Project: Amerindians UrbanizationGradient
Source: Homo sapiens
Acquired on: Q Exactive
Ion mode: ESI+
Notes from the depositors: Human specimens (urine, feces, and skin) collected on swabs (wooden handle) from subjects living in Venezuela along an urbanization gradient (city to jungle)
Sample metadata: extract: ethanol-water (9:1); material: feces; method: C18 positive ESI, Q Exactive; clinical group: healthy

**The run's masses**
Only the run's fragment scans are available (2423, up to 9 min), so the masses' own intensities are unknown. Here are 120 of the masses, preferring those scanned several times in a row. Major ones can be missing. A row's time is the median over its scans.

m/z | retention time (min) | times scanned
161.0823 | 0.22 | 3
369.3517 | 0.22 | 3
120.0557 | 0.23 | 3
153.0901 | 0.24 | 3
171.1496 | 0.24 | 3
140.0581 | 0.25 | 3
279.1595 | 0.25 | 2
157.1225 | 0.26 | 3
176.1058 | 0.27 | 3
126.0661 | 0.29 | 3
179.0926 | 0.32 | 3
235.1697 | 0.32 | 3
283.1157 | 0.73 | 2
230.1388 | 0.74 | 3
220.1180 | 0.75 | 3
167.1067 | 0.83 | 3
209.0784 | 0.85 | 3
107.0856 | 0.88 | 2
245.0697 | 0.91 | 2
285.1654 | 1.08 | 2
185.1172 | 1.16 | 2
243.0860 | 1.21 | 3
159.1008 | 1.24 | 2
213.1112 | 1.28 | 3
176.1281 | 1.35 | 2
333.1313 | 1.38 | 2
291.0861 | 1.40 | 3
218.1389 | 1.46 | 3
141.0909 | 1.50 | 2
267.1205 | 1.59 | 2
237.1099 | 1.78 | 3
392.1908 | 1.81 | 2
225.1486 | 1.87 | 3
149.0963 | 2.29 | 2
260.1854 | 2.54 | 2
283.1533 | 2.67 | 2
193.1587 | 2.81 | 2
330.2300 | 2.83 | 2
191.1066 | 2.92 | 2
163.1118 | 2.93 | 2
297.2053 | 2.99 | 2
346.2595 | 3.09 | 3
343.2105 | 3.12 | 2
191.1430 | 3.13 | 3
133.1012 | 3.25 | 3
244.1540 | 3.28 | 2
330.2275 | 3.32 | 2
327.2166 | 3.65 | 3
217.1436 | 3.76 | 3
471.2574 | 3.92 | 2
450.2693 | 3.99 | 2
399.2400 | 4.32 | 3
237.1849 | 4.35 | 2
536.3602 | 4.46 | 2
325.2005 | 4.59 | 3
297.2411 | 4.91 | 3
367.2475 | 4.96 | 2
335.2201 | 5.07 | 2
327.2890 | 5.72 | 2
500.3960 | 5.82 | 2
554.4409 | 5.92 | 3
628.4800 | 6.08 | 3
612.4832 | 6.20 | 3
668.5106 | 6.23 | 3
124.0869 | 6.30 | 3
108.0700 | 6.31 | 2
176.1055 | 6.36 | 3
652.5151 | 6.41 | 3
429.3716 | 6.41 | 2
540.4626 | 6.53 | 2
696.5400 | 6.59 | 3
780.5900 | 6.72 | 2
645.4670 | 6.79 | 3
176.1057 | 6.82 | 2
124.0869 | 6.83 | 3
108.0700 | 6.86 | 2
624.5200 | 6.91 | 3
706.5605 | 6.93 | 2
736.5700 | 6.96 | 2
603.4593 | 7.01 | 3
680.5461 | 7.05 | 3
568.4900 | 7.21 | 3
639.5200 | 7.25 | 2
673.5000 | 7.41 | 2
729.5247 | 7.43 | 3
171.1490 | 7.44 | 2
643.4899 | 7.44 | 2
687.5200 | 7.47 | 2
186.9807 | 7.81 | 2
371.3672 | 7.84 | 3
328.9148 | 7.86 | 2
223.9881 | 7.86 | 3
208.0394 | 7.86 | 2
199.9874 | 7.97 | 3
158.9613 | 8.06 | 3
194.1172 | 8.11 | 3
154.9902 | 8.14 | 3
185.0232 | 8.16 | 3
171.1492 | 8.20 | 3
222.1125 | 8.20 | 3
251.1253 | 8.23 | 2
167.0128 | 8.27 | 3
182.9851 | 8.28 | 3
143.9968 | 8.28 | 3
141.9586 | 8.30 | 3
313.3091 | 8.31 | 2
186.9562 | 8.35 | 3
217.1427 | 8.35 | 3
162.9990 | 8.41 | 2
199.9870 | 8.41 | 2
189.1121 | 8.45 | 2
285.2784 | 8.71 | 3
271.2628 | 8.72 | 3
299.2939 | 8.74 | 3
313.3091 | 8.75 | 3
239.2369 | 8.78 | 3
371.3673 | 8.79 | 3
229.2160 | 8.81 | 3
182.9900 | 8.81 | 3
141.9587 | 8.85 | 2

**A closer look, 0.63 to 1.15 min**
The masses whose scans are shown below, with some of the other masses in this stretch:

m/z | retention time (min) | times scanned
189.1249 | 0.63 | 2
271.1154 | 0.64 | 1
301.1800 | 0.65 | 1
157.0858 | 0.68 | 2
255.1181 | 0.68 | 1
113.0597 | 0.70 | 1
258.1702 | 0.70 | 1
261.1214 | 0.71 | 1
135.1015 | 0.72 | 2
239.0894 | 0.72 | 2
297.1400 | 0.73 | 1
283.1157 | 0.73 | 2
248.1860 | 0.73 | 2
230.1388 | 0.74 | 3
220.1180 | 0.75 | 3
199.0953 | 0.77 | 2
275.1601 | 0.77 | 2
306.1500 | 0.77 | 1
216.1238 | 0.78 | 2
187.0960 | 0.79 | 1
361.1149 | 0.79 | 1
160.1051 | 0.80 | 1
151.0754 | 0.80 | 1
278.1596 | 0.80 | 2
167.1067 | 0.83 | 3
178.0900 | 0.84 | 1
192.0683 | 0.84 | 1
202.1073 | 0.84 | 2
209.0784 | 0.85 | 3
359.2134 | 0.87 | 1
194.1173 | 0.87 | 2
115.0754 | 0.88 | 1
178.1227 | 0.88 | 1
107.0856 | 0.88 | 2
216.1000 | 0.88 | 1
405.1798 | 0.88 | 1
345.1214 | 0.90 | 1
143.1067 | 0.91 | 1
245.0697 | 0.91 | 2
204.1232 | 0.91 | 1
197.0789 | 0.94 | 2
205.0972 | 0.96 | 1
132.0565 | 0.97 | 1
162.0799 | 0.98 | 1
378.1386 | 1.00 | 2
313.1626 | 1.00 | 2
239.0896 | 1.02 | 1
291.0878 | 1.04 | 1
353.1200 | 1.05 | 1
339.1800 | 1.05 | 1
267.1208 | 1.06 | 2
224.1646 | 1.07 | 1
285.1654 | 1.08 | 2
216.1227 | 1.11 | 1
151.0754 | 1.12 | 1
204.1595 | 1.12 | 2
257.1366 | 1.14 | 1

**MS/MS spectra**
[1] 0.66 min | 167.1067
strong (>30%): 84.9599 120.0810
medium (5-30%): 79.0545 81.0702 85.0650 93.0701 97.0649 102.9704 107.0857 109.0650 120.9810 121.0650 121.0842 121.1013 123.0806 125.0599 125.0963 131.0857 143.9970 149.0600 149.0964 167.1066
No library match. No confident formula. Precursor loses H2O to 149.0964, C3H6 to 125.0599, C2H4O2 to 107.0857. Small ions: 149.0964 C10H13O+, 125.0599 C7H9O2+, 121.0650 C8H9O+, 120.0810 C8H10N+, 109.0650 C7H9O+, 107.0857 C8H11+, 97.0649 C6H9O+, 93.0701 C7H9+, 85.0650 C5H9O+, 81.0702 C6H9+, 79.0545 C6H7+.

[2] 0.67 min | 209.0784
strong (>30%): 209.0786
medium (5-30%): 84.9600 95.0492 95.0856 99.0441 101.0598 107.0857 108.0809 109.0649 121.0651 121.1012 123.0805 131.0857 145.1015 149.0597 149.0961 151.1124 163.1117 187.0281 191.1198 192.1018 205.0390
The ion is C9H14NaO4+. Another ion of the same compound would help confirm this.

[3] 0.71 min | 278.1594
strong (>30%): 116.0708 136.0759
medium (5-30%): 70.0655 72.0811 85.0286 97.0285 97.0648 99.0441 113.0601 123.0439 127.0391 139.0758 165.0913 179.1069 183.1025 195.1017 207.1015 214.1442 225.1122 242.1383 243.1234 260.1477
Ion C12H24NO6+, likely [M+H]+ of C12H23NO6; structure open. Estimated probability 0.75.
Fragment ions:
70.0655 = C4H8N+
72.0811 = C4H10N+
85.0286 = C4H5O2+
97.0285 = C5H5O2+
97.0648 = C6H9O+
99.0441 = C5H7O2+
113.0601 = C6H9O2+
116.0708 = C5H10NO2+
123.0439 = C7H7O2+
127.0391 = C6H7O3+
136.0759 = C8H10NO+
139.0758 = C8H11O2+
165.0913 = C10H13O2+
179.1069 = C11H15O2+
183.1025 = C10H15O3+
195.1017 = C11H15O3+
207.1015 = C12H15O3+
214.1442 = C11H20NO3+
225.1122 = C12H17O4+
242.1383 = C12H20NO4+
243.1234 = C12H19O5+

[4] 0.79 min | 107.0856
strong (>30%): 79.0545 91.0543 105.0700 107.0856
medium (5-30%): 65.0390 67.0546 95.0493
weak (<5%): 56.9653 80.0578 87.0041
The ion is C8H11+. Estimated probability 1.00.
Fragment ions:
65.0390 = C5H5+
67.0546 = C5H7+
79.0545 = C6H7+
91.0543 = C7H7+
107.0856 = C8H11+ precursor

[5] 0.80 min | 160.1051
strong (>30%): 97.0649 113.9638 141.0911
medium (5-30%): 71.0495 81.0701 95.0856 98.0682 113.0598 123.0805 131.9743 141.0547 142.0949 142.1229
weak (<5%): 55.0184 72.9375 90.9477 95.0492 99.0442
Ion C8H15O3+, likely [M+H]+ of C8H14O3; structure open. What was isolated is the M+1 isotope of that ion. Estimated probability 0.91.

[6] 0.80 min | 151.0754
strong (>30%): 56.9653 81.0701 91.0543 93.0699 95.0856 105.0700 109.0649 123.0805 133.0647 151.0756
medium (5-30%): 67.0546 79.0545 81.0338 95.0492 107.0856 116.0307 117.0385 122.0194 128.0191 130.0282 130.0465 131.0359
The ion is C9H11O2+. Estimated probability 1.00.
Fragment ions:
67.0546 = C5H7+
79.0545 = C6H7+
81.0338 = C5H5O+
81.0701 = C6H9+
91.0543 = C7H7+
93.0699 = C7H9+
95.0492 = C6H7O+
95.0856 = C7H11+
105.0700 = C8H9+
107.0856 = C8H11+
109.0649 = C7H9O+
133.0647 = C9H9O+
151.0756 = C9H11O2+ precursor

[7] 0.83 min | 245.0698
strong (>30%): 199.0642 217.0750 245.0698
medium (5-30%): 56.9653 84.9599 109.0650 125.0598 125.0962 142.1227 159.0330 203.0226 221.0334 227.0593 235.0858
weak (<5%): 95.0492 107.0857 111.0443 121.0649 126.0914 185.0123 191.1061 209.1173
Reads as metal adduct ion. Estimated probability 0.62.

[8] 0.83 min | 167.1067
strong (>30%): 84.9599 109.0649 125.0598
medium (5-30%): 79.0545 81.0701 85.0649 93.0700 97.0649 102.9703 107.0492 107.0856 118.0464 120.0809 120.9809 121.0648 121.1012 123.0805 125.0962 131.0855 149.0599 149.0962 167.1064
Ion C10H15O2+, likely [M+H]+ of C10H14O2; structure open. Estimated probability 0.82.
Fragment ions:
79.0545 = C6H7+
81.0701 = C6H9+
85.0649 = C5H9O+
93.0700 = C7H9+
97.0649 = C6H9O+
107.0492 = C7H7O+
107.0856 = C8H11+
109.0649 = C7H9O+
121.0648 = C8H9O+
125.0598 = C7H9O2+
131.0855 = C10H11+
149.0962 = C10H13O+
167.1064 = C10H15O2+ precursor

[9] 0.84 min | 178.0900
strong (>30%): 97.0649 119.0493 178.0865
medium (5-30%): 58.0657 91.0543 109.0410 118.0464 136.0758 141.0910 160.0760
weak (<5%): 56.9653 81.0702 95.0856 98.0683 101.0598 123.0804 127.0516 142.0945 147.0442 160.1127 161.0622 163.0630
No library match. No confident formula. Small ions: 58.0657 C3H8N+.

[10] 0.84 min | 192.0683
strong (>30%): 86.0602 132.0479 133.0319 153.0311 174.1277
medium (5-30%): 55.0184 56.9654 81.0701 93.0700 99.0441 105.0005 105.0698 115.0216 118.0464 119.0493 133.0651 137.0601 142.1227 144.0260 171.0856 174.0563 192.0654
Ion C7H14NO3S+, likely [M+H]+ of C7H13NO3S; structure open. This scan alone may not settle the call. Estimated probability 0.76.
Fragment ions:
55.0184 = C3H3O+
81.0701 = C6H9+
86.0602 = C4H8NO+
93.0700 = C7H9+
99.0441 = C5H7O2+
105.0005 = C3H5O2S+
115.0216 = C5H7OS+
132.0479 = C5H10NOS+
133.0319 = C5H9O2S+

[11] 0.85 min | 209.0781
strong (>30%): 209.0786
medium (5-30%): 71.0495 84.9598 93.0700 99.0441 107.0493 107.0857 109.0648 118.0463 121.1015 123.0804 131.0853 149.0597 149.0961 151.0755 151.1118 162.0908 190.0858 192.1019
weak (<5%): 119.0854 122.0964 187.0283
Ion C9H14NaO4+, likely [M+Na]+ of C9H14O4; structure open. Another ion of the same compound would help confirm this. Estimated probability 0.89.
Fragment ions:
71.0495 = C4H7O+
93.0700 = C7H9+
99.0441 = C5H7O2+
107.0493 = C7H7O+
107.0857 = C8H11+
109.0648 = C7H9O+
149.0597 = C9H9O2+
151.0755 = C9H11O2+
209.0786 = C9H14NaO4+ precursor

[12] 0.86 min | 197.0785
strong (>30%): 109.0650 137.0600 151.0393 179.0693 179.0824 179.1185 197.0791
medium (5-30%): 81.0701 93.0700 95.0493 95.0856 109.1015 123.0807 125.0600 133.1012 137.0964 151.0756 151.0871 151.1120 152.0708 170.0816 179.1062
Best ion formula, uncertain: C8H14NaO4+. This spectrum alone may not be enough to confirm it.

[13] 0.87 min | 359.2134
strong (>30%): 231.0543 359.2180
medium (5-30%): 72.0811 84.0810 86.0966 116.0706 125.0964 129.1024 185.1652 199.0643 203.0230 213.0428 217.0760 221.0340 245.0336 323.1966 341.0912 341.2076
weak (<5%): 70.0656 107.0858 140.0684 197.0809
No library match. No confident formula. Small ions: 116.0706 C5H10NO2+, 107.0858 C8H11+, 86.0966 C5H12N+, 84.0810 C5H10N+, 72.0811 C4H10N+, 70.0656 C4H8N+.

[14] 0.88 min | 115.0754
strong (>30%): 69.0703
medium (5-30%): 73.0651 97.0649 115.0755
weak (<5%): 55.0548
Ion C6H11O2+, likely [M+H]+ of C6H10O2; structure open. Estimated probability 0.99. Class: Lactones.
Structure candidates for C6H10O2 [M+H]+, most likely first:
Caprolactone, O=C1CCCCCO1 27%
5-Hexanolide, CC1CCCC(=O)O1 5%
Gamma-Caprolactone, CCC1CCC(=O)O1 4%
something else 64%
Fragment ions:
69.0703 = C5H9+
73.0651 = C4H9O+
97.0649 = C6H9O+
115.0755 = C6H11O2+ precursor

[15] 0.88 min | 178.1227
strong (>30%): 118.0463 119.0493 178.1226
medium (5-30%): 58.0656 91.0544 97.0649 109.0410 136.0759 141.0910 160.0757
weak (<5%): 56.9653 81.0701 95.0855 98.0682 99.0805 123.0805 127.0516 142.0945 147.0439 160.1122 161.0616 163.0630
The ion is C11H16NO+. Estimated probability 0.93.
Fragment ions:
58.0656 = C3H8N+
81.0701 = C6H9+
91.0544 = C7H7+
95.0855 = C7H11+
97.0649 = C6H9O+
99.0805 = C6H11O+
119.0493 = C8H7O+
136.0759 = C8H10NO+
160.1122 = C11H14N+
178.1226 = C11H16NO+ precursor

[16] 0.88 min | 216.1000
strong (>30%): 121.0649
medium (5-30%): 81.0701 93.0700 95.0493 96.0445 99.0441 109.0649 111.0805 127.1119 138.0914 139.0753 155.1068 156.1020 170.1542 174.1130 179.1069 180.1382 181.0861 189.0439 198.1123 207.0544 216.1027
Ion C13H14NO2+, likely [M+H]+ of C13H13NO2; structure open. Estimated probability 0.76.
Fragment ions:
81.0701 = C6H9+
93.0700 = C7H9+
95.0493 = C6H7O+
96.0445 = C5H6NO+
99.0441 = C5H7O2+
109.0649 = C7H9O+
111.0805 = C7H11O+
121.0649 = C8H9O+
139.0753 = C8H11O2+
216.1027 = C13H14NO2+ precursor

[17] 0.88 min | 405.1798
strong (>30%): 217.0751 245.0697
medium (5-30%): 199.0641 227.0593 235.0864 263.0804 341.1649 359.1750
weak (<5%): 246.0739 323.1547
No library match. Tentative formulas, best first: C24H25N2O4+, score 0.62; C16H29N4O6S+, score 0.12. If right, neutral C24H24N2O4, [M+H]+. Assuming C24H25N2O4+: assigned product ions: 359.1750 C23H23N2O2+, 341.1649 C23H21N2O+, 263.0804 C16H11N2O2+, 235.0864 C15H11N2O+, 217.0751 C15H9N2+.

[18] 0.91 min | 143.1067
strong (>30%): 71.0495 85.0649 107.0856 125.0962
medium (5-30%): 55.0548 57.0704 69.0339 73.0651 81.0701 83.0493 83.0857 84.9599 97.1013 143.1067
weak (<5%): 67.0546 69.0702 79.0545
The ion is C8H15O2+. Estimated probability 1.00.
Fragment ions:
55.0548 = C4H7+
57.0704 = C4H9+
67.0546 = C5H7+
69.0339 = C4H5O+
71.0495 = C4H7O+
73.0651 = C4H9O+
81.0701 = C6H9+
83.0493 = C5H7O+
83.0857 = C6H11+
85.0649 = C5H9O+
97.1013 = C7H13+
107.0856 = C8H11+
143.1067 = C8H15O2+ precursor

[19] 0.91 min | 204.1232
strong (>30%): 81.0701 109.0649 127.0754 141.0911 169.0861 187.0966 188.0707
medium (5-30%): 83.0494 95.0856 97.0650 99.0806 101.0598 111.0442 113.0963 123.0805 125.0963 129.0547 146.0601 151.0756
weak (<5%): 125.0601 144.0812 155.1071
Appears at about the same time as scan 11, and the two masses fit one molecule, C9H14O4, as [M+Na]+ there and [M+NH4]+ here. So this ion is probably C9H18NO4+.
Fragment ions:
81.0701 = C6H9+
83.0494 = C5H7O+
95.0856 = C7H11+
97.0650 = C6H9O+
99.0806 = C6H11O+
101.0598 = C5H9O2+
109.0649 = C7H9O+
111.0442 = C6H7O2+
113.0963 = C7H13O+
125.0601 = C7H9O2+
127.0754 = C7H11O2+
129.0547 = C6H9O3+
141.0911 = C8H13O2+
151.0756 = C9H11O2+
169.0861 = C9H13O3+
187.0966 = C9H15O4+

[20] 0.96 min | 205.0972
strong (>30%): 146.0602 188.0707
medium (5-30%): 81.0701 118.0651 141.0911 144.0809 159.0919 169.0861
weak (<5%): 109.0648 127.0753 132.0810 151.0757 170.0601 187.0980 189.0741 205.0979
[M+H]+ of C11H12N2O2. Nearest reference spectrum Tryptophan, NC(Cc1c[nH]c2ccccc12)C(=O)O; the fit is partial, so an isomer is as likely. Ambiguous: O=C(O)CNCc1c[nH]c2ccccc12 fits too.
Fragment ions:
118.0651 = C8H8N+
132.0810 = C9H10N+
144.0809 = C10H10N+
146.0602 = C9H8NO+
159.0919 = C10H11N2+
170.0601 = C11H8NO+
188.0707 = C11H10NO2+
205.0979 = C11H13N2O2+ precursor

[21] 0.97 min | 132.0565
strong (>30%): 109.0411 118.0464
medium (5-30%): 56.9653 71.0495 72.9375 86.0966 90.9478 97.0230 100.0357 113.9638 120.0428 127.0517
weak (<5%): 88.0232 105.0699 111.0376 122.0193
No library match. No confident formula. Small ions: 71.0495 C4H7O+.

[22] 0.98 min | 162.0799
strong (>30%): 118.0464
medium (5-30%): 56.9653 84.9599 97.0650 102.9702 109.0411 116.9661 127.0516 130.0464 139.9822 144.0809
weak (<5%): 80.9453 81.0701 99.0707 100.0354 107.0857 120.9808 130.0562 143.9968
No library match. No confident formula.

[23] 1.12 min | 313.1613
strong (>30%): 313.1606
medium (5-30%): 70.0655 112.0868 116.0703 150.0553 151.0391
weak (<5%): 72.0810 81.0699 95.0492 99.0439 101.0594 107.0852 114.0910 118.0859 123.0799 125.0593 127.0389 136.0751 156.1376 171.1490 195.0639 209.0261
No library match. No confident formula. Small ions: 118.0859 C5H12NO2+, 116.0703 C5H10NO2+, 112.0868 C5H10N3+, 107.0852 C8H11+, 81.0699 C6H9+, 72.0810 C4H10N+, 70.0655 C4H8N+.

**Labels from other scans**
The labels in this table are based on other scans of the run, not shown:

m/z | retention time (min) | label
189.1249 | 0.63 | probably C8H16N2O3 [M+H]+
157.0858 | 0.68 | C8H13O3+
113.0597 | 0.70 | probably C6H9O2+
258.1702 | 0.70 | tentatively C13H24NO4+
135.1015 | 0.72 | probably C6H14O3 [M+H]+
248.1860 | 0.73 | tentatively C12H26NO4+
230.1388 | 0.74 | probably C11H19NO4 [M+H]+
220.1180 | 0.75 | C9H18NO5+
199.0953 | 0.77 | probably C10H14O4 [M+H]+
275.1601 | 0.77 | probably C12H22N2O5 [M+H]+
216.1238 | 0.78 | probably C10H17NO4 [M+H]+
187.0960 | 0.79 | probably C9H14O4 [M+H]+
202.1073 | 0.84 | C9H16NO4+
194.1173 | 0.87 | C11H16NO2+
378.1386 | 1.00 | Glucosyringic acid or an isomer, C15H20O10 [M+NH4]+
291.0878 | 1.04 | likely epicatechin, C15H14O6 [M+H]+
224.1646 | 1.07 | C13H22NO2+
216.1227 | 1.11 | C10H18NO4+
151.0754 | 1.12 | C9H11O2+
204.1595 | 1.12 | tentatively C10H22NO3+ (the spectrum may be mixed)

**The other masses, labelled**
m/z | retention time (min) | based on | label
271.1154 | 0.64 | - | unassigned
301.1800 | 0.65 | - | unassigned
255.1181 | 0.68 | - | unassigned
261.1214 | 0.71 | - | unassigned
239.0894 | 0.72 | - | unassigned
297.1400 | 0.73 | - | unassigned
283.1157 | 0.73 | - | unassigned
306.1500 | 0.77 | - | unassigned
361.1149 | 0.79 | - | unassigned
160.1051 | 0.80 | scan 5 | perhaps an isotope peak of C8H15O3+
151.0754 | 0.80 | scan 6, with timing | probably [M+H-2H2O]+ of the molecule that gives 187.0960 (C9H14O4)
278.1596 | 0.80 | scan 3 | probably C12H23NO6 [M+H]+
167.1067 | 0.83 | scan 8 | probably C10H14O2 [M+H]+
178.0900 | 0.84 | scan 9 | unassigned
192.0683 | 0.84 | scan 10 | probably C7H13NO3S [M+H]+
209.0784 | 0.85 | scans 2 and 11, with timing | probably [M+Na]+ of the molecule that gives 204.1232 (C9H14O4)
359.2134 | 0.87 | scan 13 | unassigned
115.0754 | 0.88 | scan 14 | probably C6H10O2 [M+H]+
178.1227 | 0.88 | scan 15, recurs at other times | C11H16NO+ (perhaps background, or a peak's tail)
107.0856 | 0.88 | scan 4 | C8H11+
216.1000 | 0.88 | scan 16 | probably C13H13NO2 [M+H]+
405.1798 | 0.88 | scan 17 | unassigned
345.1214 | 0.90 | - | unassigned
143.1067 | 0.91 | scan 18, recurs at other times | C8H15O2+ (perhaps background, or a peak's tail)
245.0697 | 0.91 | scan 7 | probably a metal adduct ion
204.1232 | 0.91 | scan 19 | probably C9H14O4 [M+NH4]+
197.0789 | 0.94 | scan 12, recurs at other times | tentatively C8H14NaO4+ (perhaps background, or a peak's tail)
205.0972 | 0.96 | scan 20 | tentatively Tryptophan or an isomer, C11H12N2O2 [M+H]+
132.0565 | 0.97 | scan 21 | unassigned
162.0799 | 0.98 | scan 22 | unassigned
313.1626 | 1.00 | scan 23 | unassigned
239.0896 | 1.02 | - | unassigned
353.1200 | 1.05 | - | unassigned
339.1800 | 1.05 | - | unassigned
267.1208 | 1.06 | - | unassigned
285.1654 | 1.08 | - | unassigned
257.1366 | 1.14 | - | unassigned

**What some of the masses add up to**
- At 0.79 min, 2 masses probably come from one molecule, C9H14O4: 187.0960 [M+H]+ and 151.0754 [M+H-2H2O]+.
- At 0.91 min, 2 masses probably come from one molecule, C9H14O4: 204.1232 [M+NH4]+ and 209.0784 [M+Na]+.